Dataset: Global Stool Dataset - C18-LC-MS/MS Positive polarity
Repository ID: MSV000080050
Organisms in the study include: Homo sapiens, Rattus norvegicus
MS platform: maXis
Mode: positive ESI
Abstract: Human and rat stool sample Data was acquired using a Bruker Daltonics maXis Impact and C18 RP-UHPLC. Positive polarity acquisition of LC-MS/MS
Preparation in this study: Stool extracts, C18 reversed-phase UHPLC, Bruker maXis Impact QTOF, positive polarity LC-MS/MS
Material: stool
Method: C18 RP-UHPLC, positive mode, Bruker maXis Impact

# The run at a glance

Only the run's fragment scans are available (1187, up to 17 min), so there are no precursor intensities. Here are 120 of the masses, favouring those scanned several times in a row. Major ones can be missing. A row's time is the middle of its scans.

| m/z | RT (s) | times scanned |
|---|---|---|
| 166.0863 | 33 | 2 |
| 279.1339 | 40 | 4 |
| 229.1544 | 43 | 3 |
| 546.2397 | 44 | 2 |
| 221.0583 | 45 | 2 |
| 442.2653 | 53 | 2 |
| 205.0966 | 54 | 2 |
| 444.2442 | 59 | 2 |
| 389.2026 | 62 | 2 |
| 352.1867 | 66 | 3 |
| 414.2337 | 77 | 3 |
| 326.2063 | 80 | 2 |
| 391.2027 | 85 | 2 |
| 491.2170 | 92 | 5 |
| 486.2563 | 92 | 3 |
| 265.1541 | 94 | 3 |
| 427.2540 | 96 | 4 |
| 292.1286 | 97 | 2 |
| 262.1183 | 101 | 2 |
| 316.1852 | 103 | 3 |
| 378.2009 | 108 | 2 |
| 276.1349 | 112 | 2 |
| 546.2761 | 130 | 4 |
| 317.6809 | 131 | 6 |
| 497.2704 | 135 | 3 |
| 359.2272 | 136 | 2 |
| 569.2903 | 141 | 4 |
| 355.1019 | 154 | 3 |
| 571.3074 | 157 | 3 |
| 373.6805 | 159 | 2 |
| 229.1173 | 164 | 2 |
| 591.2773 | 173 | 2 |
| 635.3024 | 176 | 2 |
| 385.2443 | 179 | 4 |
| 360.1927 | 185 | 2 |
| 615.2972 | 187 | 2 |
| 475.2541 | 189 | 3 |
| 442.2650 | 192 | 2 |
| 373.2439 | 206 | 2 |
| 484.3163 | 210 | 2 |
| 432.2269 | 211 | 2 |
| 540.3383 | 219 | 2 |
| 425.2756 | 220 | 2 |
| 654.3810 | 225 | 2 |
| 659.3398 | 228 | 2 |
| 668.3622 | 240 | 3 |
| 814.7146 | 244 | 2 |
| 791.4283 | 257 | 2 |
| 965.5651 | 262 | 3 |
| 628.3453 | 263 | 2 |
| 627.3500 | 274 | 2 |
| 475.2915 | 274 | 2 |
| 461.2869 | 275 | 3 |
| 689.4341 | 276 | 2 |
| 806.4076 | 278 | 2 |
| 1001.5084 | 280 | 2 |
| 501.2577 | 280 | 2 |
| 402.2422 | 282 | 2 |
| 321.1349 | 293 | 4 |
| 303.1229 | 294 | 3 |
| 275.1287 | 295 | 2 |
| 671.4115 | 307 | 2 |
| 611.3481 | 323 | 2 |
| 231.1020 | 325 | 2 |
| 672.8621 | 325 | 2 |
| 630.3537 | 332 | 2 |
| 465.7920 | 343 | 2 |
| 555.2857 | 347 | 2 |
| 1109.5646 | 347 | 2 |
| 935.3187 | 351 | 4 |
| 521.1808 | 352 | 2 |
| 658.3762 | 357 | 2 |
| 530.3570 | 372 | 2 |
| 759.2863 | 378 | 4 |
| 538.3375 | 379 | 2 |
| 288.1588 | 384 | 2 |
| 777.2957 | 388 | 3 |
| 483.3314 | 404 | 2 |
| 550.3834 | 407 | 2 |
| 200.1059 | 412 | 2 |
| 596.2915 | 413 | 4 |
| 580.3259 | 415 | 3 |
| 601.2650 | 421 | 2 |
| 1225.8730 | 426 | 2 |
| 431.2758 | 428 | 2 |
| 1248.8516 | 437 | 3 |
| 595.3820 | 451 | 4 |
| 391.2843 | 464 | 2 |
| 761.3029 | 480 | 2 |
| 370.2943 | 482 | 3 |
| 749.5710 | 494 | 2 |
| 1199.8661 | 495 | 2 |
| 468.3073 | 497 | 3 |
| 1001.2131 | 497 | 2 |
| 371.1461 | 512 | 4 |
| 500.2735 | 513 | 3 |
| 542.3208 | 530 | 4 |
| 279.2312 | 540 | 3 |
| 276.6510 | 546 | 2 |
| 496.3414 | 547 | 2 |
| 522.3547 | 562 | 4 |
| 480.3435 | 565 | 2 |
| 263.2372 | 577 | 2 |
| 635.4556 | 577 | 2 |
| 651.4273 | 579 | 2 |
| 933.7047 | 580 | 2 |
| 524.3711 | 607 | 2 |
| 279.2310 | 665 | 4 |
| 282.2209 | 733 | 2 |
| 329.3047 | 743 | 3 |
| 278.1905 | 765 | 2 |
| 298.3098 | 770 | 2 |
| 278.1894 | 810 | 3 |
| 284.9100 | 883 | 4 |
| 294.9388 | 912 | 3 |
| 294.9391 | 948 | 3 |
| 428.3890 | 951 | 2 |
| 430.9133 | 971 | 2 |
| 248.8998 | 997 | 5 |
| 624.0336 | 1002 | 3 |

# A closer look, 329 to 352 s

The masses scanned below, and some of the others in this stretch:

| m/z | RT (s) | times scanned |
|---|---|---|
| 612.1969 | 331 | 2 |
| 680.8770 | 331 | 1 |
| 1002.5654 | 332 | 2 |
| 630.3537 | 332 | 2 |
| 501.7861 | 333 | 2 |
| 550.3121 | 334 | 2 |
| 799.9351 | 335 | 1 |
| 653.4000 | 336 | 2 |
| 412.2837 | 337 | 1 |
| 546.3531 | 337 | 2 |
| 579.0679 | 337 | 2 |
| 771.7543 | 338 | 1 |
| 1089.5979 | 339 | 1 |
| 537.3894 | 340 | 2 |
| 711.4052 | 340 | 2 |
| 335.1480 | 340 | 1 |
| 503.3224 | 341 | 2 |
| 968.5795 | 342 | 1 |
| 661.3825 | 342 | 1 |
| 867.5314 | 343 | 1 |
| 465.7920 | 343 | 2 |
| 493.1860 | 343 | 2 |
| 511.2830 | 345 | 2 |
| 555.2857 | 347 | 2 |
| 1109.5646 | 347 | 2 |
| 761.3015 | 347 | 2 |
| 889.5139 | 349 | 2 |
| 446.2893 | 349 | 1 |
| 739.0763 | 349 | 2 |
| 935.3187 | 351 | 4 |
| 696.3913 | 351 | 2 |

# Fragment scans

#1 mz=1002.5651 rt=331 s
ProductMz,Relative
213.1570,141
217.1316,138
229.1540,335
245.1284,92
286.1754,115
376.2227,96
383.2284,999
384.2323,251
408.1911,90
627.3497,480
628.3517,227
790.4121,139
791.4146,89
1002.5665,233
Likely formula C52H75N9O11 ([M+H]+, ion C52H76N9O11+). (p = 0.88).
Peaks: 229.1540: C11H21N2O3+ | 245.1284: C14H17N2O2+ | 1002.5665: C52H76N9O11+ (precursor)

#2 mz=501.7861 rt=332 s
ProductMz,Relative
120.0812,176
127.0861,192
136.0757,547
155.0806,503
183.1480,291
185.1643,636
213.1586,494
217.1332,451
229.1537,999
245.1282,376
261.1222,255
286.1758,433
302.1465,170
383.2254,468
Fragments with one fitting formula: 136.0757 C8H10NO+, 120.0812 C8H10N+.

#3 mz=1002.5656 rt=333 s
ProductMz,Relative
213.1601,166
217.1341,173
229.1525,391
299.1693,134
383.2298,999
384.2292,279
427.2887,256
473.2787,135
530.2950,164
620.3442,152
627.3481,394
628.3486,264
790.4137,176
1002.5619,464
Likely formula C52H75N9O11 ([M+H]+, ion C52H76N9O11+). (p = 0.84).
Peaks: 213.1601: C11H21N2O2+ | 217.1341: C13H17N2O+ | 1002.5619: C52H76N9O11+ (precursor)

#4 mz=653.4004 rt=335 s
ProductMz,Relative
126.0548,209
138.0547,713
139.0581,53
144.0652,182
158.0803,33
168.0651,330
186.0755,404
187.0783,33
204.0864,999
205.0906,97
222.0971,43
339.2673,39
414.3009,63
Tentatively CC(=O)NC1C(OC2CCC3(C)C(C2)CC(O)C2C3CCC3(C)C(C(C)CCC(=O)NCC(=O)O)CCC23)OC(CO)C(O)C1O or a related isomer (C34H56N2O10, [M+H]+). (p = 0.50). Likely class: Steroids and steroid derivatives.
Peaks: 126.0548: C6H8NO2+ | 138.0547: C7H8NO2+ | 144.0652: C6H10NO3+ | 168.0651: C8H10NO3+ | 186.0755: C8H12NO4+ | 204.0864: C8H14NO5+ | 222.0971: C8H16NO6+ | 414.3009: C26H40NO3+

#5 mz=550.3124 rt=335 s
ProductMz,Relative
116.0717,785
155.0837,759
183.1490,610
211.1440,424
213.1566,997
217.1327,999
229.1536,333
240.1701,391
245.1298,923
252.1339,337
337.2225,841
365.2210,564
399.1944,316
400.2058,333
No confident match or formula.

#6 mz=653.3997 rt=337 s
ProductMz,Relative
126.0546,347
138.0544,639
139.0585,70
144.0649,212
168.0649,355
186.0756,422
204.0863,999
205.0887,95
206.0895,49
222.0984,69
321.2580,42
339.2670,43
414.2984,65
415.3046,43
Likely formula C34H56N2O10 ([M+H]+, ion C34H57N2O10+). (p = 0.97).
Peaks: 126.0546: C6H8NO2+ | 138.0544: C7H8NO2+ | 144.0649: C6H10NO3+ | 168.0649: C8H10NO3+ | 186.0756: C8H12NO4+ | 204.0863: C8H14NO5+ | 321.2580: C24H33+ | 339.2670: C24H35O+ | 414.2984: C26H40NO3+ | 415.3046: C23H43O6+

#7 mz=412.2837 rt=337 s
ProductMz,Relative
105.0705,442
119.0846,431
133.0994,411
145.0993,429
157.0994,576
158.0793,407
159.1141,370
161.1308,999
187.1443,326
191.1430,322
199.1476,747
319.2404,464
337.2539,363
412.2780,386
Fragments with one fitting formula: 119.0846 C9H11+, 105.0705 C8H9+.

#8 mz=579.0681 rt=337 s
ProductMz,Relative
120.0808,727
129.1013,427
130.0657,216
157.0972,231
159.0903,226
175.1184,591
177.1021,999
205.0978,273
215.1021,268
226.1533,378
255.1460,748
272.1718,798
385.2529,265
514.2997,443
Fragments with one fitting formula: 130.0657 C9H8N+, 120.0808 C8H10N+.

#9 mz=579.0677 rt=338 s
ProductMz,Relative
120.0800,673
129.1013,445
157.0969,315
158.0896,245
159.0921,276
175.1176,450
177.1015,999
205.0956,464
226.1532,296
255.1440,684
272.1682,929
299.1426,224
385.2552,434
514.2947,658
Fragments with one fitting formula: 120.0800 C8H10N+.

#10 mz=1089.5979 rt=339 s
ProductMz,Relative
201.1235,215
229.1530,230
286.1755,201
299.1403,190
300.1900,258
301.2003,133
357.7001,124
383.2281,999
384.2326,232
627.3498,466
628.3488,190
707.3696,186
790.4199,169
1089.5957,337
Likely formula C55H80N10O13 ([M+H]+, ion C55H81N10O13+). (p = 0.84). Likely class: Polypeptides.
Structure candidates for C55H80N10O13 [M+H]+, most likely first: 50% CCC(C)C(NC(=O)C1CCCN1C(=O)CNC(=O)C1CCCN1C(=O)C(Cc1ccccc1)NC(=O)C1CCCN1C(=O)C(Cc1ccc(O)cc1)NC(=O)C(NC(=O)C(CC(C)C)NC(=O)C(N)CO)C(C)C)C(=O)O | 50% not listed
Peaks: 201.1235: C9H17N2O3+ | 1089.5957: C55H81N10O13+ (precursor)

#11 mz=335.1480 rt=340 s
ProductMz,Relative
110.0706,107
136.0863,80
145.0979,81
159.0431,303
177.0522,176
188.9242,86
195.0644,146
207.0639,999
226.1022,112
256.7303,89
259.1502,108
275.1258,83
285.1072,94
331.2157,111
Likely formula C18H22O6 ([M+H]+, ion C18H23O6+). (p = 0.89).
Structure candidates for C18H22O6 [M+H]+, most likely first: 15% COc1c(C)c2c(c(O)c1CC=C(C)C(C)CC(=O)O)C(=O)OC2 | 14% COC(=O)CCC(C)=CCc1c(O)c2c(c(C)c1OC)COC2=O | 12% COc1c(C)c2c(c(O)c1CC=C(C)CC(C)C(=O)O)C(=O)OC2 | 6% COc1c(C)c2c(c(O)c1CC1CC1(C)CCC(=O)O)C(=O)OC2 | 4% COc1c(C)c2c(c(O)c1CC=C(C)CCCC(=O)O)C(=O)OC2 (in silico) | 49% not listed
Peaks: 159.0431: C10H7O2+ (loss of C8H16O4) | 195.0644: C10H11O4+ (loss of C8H12O2) | 207.0639: C11H11O4+ (loss of C7H12O2) | 275.1258: C16H19O4+ (loss of C2H4O2)

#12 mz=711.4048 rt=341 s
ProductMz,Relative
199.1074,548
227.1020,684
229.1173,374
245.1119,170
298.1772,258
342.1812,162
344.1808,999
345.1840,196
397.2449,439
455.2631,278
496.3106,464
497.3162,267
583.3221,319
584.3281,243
No confident match or formula.

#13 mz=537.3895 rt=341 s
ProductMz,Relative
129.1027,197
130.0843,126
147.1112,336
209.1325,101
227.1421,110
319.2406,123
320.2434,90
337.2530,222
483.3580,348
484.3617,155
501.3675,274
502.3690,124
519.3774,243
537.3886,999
Tentatively Lys-CA, CC(CCC(=O)NC(CCCCN)C(=O)O)C1CCC2C3C(O)CC4CC(O)CCC4(C)C3CC(O)C12C (C30H52N2O6, [M+H]+). (p = 0.53). Likely class: Steroids and steroid derivatives.
Structure candidates for C30H52N2O6 [M+H]+, most likely first: 53% Lys-CA, CC(CCC(=O)NC(CCCCN)C(=O)O)C1CCC2C3C(O)CC4CC(O)CCC4(C)C3CC(O)C12C | 47% not listed
Peaks: 129.1027: C6H13N2O+ | 209.1325: C16H17+ | 227.1421: C16H19O+ | 320.2434: C16H34NO5+ | 483.3580: C30H47N2O3+ (loss of 3 H2O) | 501.3675: C30H49N2O4+ (loss of 2 H2O) | 519.3774: C30H51N2O5+ (loss of H2O) | 537.3886: C30H53N2O6+ (precursor)

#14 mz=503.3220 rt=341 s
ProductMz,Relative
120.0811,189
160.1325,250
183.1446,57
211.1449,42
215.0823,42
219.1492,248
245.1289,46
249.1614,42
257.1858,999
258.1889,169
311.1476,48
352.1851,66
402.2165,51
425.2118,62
Tentative composition C27H43N4O5+. (p = 0.53).
Peaks: 120.0811: C8H10N+ | 160.1325: C8H18NO2+ | 211.1449: C11H19N2O2+ | 215.0823: C12H11N2O2+ | 219.1492: C13H19N2O+ | 245.1289: C14H17N2O2+ | 257.1858: C13H25N2O3+ | 352.1851: C17H26N3O5+ (loss of C10H17N)

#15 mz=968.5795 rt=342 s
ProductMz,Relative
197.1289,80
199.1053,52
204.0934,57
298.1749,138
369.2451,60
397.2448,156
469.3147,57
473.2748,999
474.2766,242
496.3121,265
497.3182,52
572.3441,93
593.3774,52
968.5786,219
Likely formula C49H77N9O11 ([M+H]+, ion C49H78N9O11+). (p = 0.89). Likely class: Polypeptides.
Structure candidates for C49H77N9O11 [M+H]+, most likely first: 38% CC(C)CC(NC(=O)C(Cc1ccccc1)NC(=O)C1CCCN1C(=O)C1CCCN1C(=O)C(NC(=O)C(NC(=O)C(NC(=O)C1CCCN1C(=O)C(N)C(C)O)C(C)C)C(C)C)C(C)C)C(=O)O | 62% not listed
Peaks: 197.1289: C10H17N2O2+ | 968.5786: C49H78N9O11+ (precursor)

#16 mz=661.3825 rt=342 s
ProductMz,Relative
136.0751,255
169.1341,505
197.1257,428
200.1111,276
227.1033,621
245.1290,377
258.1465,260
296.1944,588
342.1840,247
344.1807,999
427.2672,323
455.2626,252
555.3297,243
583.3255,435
Fragments with one fitting formula: 169.1341 C9H17N2O+.

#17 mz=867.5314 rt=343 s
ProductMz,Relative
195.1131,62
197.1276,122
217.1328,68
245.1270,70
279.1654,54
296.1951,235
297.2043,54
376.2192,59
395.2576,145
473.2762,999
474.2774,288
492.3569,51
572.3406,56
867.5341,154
Likely formula C45H70N8O9 ([M+H]+, ion C45H71N8O9+). This scan alone may not settle the call. (p = 0.75).
Peaks: 195.1131: C10H15N2O2+ | 197.1276: C10H17N2O2+ | 217.1328: C13H17N2O+ | 245.1270: C14H17N2O2+ | 296.1951: C15H26N3O3+ | 376.2192: C15H30N5O6+ | 492.3569: C31H46N3O2+ | 867.5341: C45H71N8O9+ (precursor)

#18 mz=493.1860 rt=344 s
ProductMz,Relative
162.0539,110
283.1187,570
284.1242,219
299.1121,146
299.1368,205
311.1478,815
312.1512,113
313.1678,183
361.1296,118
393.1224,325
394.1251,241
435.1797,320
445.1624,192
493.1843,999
Tentative composition C21H29N6O6S+. (p = 0.59). Likely class: Carboxylic acids and derivatives.
Structure candidates for C21H28N6O6S [M+H]+, most likely first: 5% CCCc1nn(C)c2c(=O)[nH]c(-c3cc(S(=O)(=O)NCCNCC(=O)O)ccc3OCC)nc12 | 4% CCCc1nc(C)c2c(=O)[nH]c(-c3cc(S(=O)(=O)NCCNCC(=O)O)ccc3OCC)nn12 | 3% CCCc1nc(C)c2c(=O)[nH]c(-c3cc(S(=O)(=O)NCCNCC)ccc3OCC(=O)O)nn12 (in silico) | 88% not listed
Peaks: 162.0539: C9H8NO2+ | 313.1678: C14H25N4O2S+ (loss of C7H4N2O4) | 393.1224: C17H21N4O5S+ (loss of C4H8N2O) | 435.1797: C19H27N6O4S+ (loss of C2H2O2) | 445.1624: C20H25N6O4S+ (loss of CH4O2) | 493.1843: C21H29N6O6S+ (precursor)

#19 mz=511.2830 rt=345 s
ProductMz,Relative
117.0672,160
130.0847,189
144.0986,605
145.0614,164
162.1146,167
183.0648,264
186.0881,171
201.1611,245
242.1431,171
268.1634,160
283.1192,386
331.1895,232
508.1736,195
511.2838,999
Likely formula C26H42N2O6S ([M+H]+, ion C26H43N2O6S+). This scan alone may not settle the call. (p = 0.71).
Structure candidates for C26H42N2O6S [M+H]+, most likely first: 25% Leukotriene d4 methyl ester, CCCCCC=CCC=CC=CC=CC(SCC(N)C(=O)NCC(=O)O)C(O)CCCC(=O)OC | 75% not listed
Peaks: 145.0614: C5H9N2O3+ | 162.1146: C10H14N2+• | 183.0648: C9H11O4+ | 283.1192: C11H23O6S+ | 331.1895: C20H27O4+ (loss of C6H16N2O2S) | 511.2838: C26H43N2O6S+ (precursor)

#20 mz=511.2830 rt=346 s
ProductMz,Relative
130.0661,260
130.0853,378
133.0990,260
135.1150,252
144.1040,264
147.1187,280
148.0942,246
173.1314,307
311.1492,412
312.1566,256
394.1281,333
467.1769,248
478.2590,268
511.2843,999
Likely formula C26H42N2O6S ([M+H]+, ion C26H43N2O6S+). This scan alone may not settle the call. (p = 0.71).
Structure candidates for C26H42N2O6S [M+H]+, most likely first: 25% Leukotriene d4 methyl ester, CCCCCC=CCC=CC=CC=CC(SCC(N)C(=O)NCC(=O)O)C(O)CCCC(=O)OC | 75% not listed
Peaks: 130.0853: C6H12NO2+ | 147.1187: C8H19S+ | 173.1314: C13H17+ | 311.1492: C16H23O6+ | 312.1566: C16H24O6+• | 511.2843: C26H43N2O6S+ (precursor)

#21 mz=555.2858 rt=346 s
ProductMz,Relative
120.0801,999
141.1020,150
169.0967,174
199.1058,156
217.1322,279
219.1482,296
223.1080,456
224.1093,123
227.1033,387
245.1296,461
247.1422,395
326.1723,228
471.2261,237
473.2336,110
Fragments with one fitting formula: 120.0801 C8H10N+.

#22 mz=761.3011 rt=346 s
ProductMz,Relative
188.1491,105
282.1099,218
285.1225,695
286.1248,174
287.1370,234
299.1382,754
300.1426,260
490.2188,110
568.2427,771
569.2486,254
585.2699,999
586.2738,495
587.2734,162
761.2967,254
Likely formula C39H44N4O12 ([M+H]+, ion C39H45N4O12+). (p = 0.79). Likely class: Tetrapyrroles and derivatives.
Structure candidates for C39H44N4O12 [M+H]+, most likely first: 23% Bilirubin glucuronide, C=CC1=C(C)C(=Cc2[nH]c(Cc3[nH]c(C=C4NC(=O)C(C)=C4C=C)c(C)c3CCC(=O)O)c(CCC(=O)OC3OC(C(=O)O)C(O)C(O)C3O)c2C)NC1=O | 13% mono(glucosyluronic acid)bilirubin, C=CC1=C(C)C(=Cc2[nH]c(Cc3[nH]c(C=C4NC(=O)C(C)=C4C=C)c(C)c3CCC(=O)OC3OC(C(=O)O)C(O)C(O)C3O)c(CCC(=O)O)c2C)NC1=O | 3% C=CC1=C(C)C(=CC2=NC(Cc3[nH]c(C=C4NC(=O)C(C)=C4C=C)c(C)c3CCC(=O)OC3OC(C(=O)O)C(O)C(O)C3O)C(CCC(=O)O)=C2C)NC1=O | 3% C=CC1=C(C)C(=Cc2[nH]c(Cc3[nH]c(C=C4NC(=O)C(C)=C4C=C)c(C)c3CCC(=O)O)c(CCC(=O)OC3C(O)C(O)OC(C(=O)O)C3O)c2C)NC1=O | 3% C=CC1=C(C)C(=Cc2c(C)c(CCC(=O)O)c(CC3=C(CCC(=O)O)C4(C)CC=C5C(=CC4=N3)NC(=O)C5C)n2C2OC(C(=O)O)C(O)C(O)C2O)NC1=O (in silico) | 55% not listed
Peaks: 285.1225: C16H17N2O3+ | 287.1370: C16H19N2O3+ | 299.1382: C17H19N2O3+ | 568.2427: C33H34N3O6+ (loss of C6H11NO6) | 585.2699: C33H37N4O6+ (loss of C6H8O6) | 761.2967: C39H45N4O12+ (precursor)

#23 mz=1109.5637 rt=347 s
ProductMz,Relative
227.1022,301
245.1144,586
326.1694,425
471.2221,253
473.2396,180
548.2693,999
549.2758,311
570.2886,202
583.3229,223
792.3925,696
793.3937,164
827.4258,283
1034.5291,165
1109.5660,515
Composition C57H77N10O13+; not identified further. (p = 0.91).
Peaks: 245.1144: C11H13N6O+ | 1034.5291: C55H72N9O11+ (loss of C2H5NO2) | 1109.5660: C57H77N10O13+ (precursor)

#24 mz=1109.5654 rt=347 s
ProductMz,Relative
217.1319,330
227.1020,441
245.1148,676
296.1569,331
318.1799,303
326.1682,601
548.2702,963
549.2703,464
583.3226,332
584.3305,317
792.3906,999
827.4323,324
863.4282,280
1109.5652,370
Tentatively CC(NC(=O)C(NC(=O)C(N)Cc1ccccc1)C(C)C)C(=O)N1CCCC1C(=O)NC(Cc1ccccc1)C(=O)N1CCCC1C(=O)NC(CCC(=O)O)C(=O)NC(C(=O)NC(Cc1ccccc1)C(=O)NCC(=O)O)C(C)C or a related isomer (C57H76N10O13, [M+H]+). (p = 0.51). Likely class: Polypeptides.
Structure candidates for C57H76N10O13 [M+H]+, most likely first: 19% CC(NC(=O)C(NC(=O)C(N)Cc1ccccc1)C(C)C)C(=O)N1CCCC1C(=O)NC(Cc1ccccc1)C(=O)N1CCCC1C(=O)NC(CCC(=O)O)C(=O)NC(C(=O)NC(Cc1ccccc1)C(=O)NCC(=O)O)C(C)C | 81% not listed
Peaks: 245.1148: C11H13N6O+ | 1109.5652: C57H77N10O13+ (precursor)

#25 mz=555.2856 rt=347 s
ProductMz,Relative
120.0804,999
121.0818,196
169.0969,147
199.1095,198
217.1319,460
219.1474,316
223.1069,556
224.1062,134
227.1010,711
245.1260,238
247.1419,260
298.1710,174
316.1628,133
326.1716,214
Fragments with one fitting formula: 120.0804 C8H10N+.

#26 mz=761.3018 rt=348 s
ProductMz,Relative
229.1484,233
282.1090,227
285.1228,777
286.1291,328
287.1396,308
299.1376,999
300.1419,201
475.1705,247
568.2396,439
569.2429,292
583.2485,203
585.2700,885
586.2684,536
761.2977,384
Tentative composition C39H45N4O12+. (p = 0.83). Likely class: Tetrapyrroles and derivatives.
Structure candidates for C39H44N4O12 [M+H]+, most likely first: 23% Bilirubin glucuronide, C=CC1=C(C)C(=Cc2[nH]c(Cc3[nH]c(C=C4NC(=O)C(C)=C4C=C)c(C)c3CCC(=O)O)c(CCC(=O)OC3OC(C(=O)O)C(O)C(O)C3O)c2C)NC1=O | 13% mono(glucosyluronic acid)bilirubin, C=CC1=C(C)C(=Cc2[nH]c(Cc3[nH]c(C=C4NC(=O)C(C)=C4C=C)c(C)c3CCC(=O)OC3OC(C(=O)O)C(O)C(O)C3O)c(CCC(=O)O)c2C)NC1=O | 5% C=CC1=C(C)C(=Cc2[nH]c(Cc3[nH]c(C=C4NC(=O)C(C)=C4C=C)c(C)c3CCC(=O)O)c(CCC(=O)OC3C(O)OC(C(=O)O)C(O)C3O)c2C)NC1=O | 4% C=CC1=C(C)C(=CC2=NC(Cc3[nH]c(C=C4NC(=O)C(C)=C4C=C)c(C)c3CCC(=O)OC3OC(C(=O)O)C(O)C(O)C3O)C(CCC(=O)O)=C2C)NC1=O | 3% C=CC1=C(C)C(=Cc2c(C)c(CCC(=O)O)c(CC3=C(CCC(=O)O)C4(C)CC=C5C(=CC4=N3)NC(=O)C5C)n2C2OC(C(=O)O)C(O)C(O)C2O)NC1=O (in silico) | 52% not listed
Peaks: 285.1228: C16H17N2O3+ | 287.1396: C16H19N2O3+ | 299.1376: C17H19N2O3+ | 475.1705: C23H27N2O9+ | 585.2700: C33H37N4O6+ (loss of C6H8O6) | 586.2684: C37H36N3O4+ | 761.2977: C39H45N4O12+ (precursor)

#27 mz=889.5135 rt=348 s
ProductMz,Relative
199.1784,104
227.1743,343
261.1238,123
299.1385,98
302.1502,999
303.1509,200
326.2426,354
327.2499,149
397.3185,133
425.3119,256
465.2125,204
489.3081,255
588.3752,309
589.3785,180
Tentatively CC(C)CC(N)C(=O)NC(CC(C)C)C(=O)NC(C(=O)NC(C(=O)NC(Cc1ccc(O)cc1)C(=O)N1CCCC1C(=O)NC(Cc1c[nH]c2ccccc12)C(=O)O)C(C)C)C(C)C or a related isomer (C47H68N8O9, [M+H]+). (p = 0.64). Likely class: Polypeptides.
Peaks: 227.1743: C12H23N2O2+ | 261.1238: C14H17N2O3+ | 299.1385: C17H19N2O3+ | 302.1502: C16H20N3O3+ | 326.2426: C17H32N3O3+

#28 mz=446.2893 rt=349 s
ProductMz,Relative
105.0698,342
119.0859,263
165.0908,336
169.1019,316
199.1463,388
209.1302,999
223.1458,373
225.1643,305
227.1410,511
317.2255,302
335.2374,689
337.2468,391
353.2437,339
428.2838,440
Composition C26H40NO5+; not identified further.

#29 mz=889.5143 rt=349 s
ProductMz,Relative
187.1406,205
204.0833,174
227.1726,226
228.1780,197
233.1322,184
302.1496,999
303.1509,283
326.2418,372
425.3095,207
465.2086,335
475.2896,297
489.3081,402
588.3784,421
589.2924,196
Tentatively CC(C)CC(N)C(=O)NC(CC(C)C)C(=O)NC(C(=O)NC(C(=O)NC(Cc1ccc(O)cc1)C(=O)N1CCCC1C(=O)NC(Cc1c[nH]c2ccccc12)C(=O)O)C(C)C)C(C)C or a related isomer (C47H68N8O9, [M+H]+). (p = 0.61). Likely class: Polypeptides. This scan alone may not settle the call.
Peaks: 227.1726: C8H19N8+ | 233.1322: C18H17+ | 302.1496: C16H20N3O3+ | 326.2418: C17H32N3O3+ | 589.2924: C34H41N2O7+

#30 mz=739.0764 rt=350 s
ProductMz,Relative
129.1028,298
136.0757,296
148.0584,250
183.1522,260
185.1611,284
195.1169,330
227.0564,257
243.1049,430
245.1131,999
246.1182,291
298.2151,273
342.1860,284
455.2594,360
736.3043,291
Fragments with one fitting formula: 136.0757 C8H10NO+, 129.1028 C6H13N2O+.

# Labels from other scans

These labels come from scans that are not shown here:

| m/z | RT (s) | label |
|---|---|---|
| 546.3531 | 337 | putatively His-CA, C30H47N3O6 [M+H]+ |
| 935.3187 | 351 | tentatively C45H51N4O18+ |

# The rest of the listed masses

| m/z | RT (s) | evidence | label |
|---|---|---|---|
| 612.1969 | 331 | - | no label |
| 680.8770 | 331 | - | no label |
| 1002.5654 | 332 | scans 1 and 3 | probably C52H75N9O11 [M+H]+ |
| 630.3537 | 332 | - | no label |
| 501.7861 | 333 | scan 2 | no label |
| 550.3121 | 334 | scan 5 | no label |
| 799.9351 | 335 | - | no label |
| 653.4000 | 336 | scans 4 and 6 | tentatively CC(=O)NC1C(OC2CCC3(C)C(C2)CC(O)C2C3CCC3(C)C(C(C)CCC(=O)NCC(=O)O)CCC23)OC(CO)C(O)C1O or an isomer, C34H56N2O10 [M+H]+ |
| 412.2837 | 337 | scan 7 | no label |
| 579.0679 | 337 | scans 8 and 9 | no label |
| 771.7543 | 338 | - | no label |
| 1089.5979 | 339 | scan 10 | probably C55H80N10O13 [M+H]+ |
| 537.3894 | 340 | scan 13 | tentatively Lys-CA, C30H52N2O6 [M+H]+ |
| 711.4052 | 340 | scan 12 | no label |
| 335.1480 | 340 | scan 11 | probably C18H22O6 [M+H]+ |
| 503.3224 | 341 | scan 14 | tentatively C27H43N4O5+ |
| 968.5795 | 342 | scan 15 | probably C49H77N9O11 [M+H]+ |
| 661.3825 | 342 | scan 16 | no label |
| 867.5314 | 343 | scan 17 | probably C45H70N8O9 [M+H]+ |
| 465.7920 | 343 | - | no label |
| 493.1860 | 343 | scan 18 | tentatively C21H29N6O6S+ |
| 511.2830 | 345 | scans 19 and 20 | probably C26H42N2O6S [M+H]+ |
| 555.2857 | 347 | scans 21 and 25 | no label |
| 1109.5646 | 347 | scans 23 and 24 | tentatively CC(NC(=O)C(NC(=O)C(N)Cc1ccccc1)C(C)C)C(=O)N1CCCC1C(=O)NC(Cc1ccccc1)C(=O)N1CCCC1C(=O)NC(CCC(=O)O)C(=O)NC(C(=O)NC(Cc1ccccc1)C(=O)NCC(=O)O)C(C)C or an isomer, C57H76N10O13 [M+H]+ |
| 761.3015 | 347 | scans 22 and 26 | probably C39H44N4O12 [M+H]+ |
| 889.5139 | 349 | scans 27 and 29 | tentatively CC(C)CC(N)C(=O)NC(CC(C)C)C(=O)NC(C(=O)NC(C(=O)NC(Cc1ccc(O)cc1)C(=O)N1CCCC1C(=O)NC(Cc1c[nH]c2ccccc12)C(=O)O)C(C)C)C(C)C or an isomer, C47H68N8O9 [M+H]+ |
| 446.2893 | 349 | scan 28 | probably C26H40NO5+ |
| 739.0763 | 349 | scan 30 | no label |
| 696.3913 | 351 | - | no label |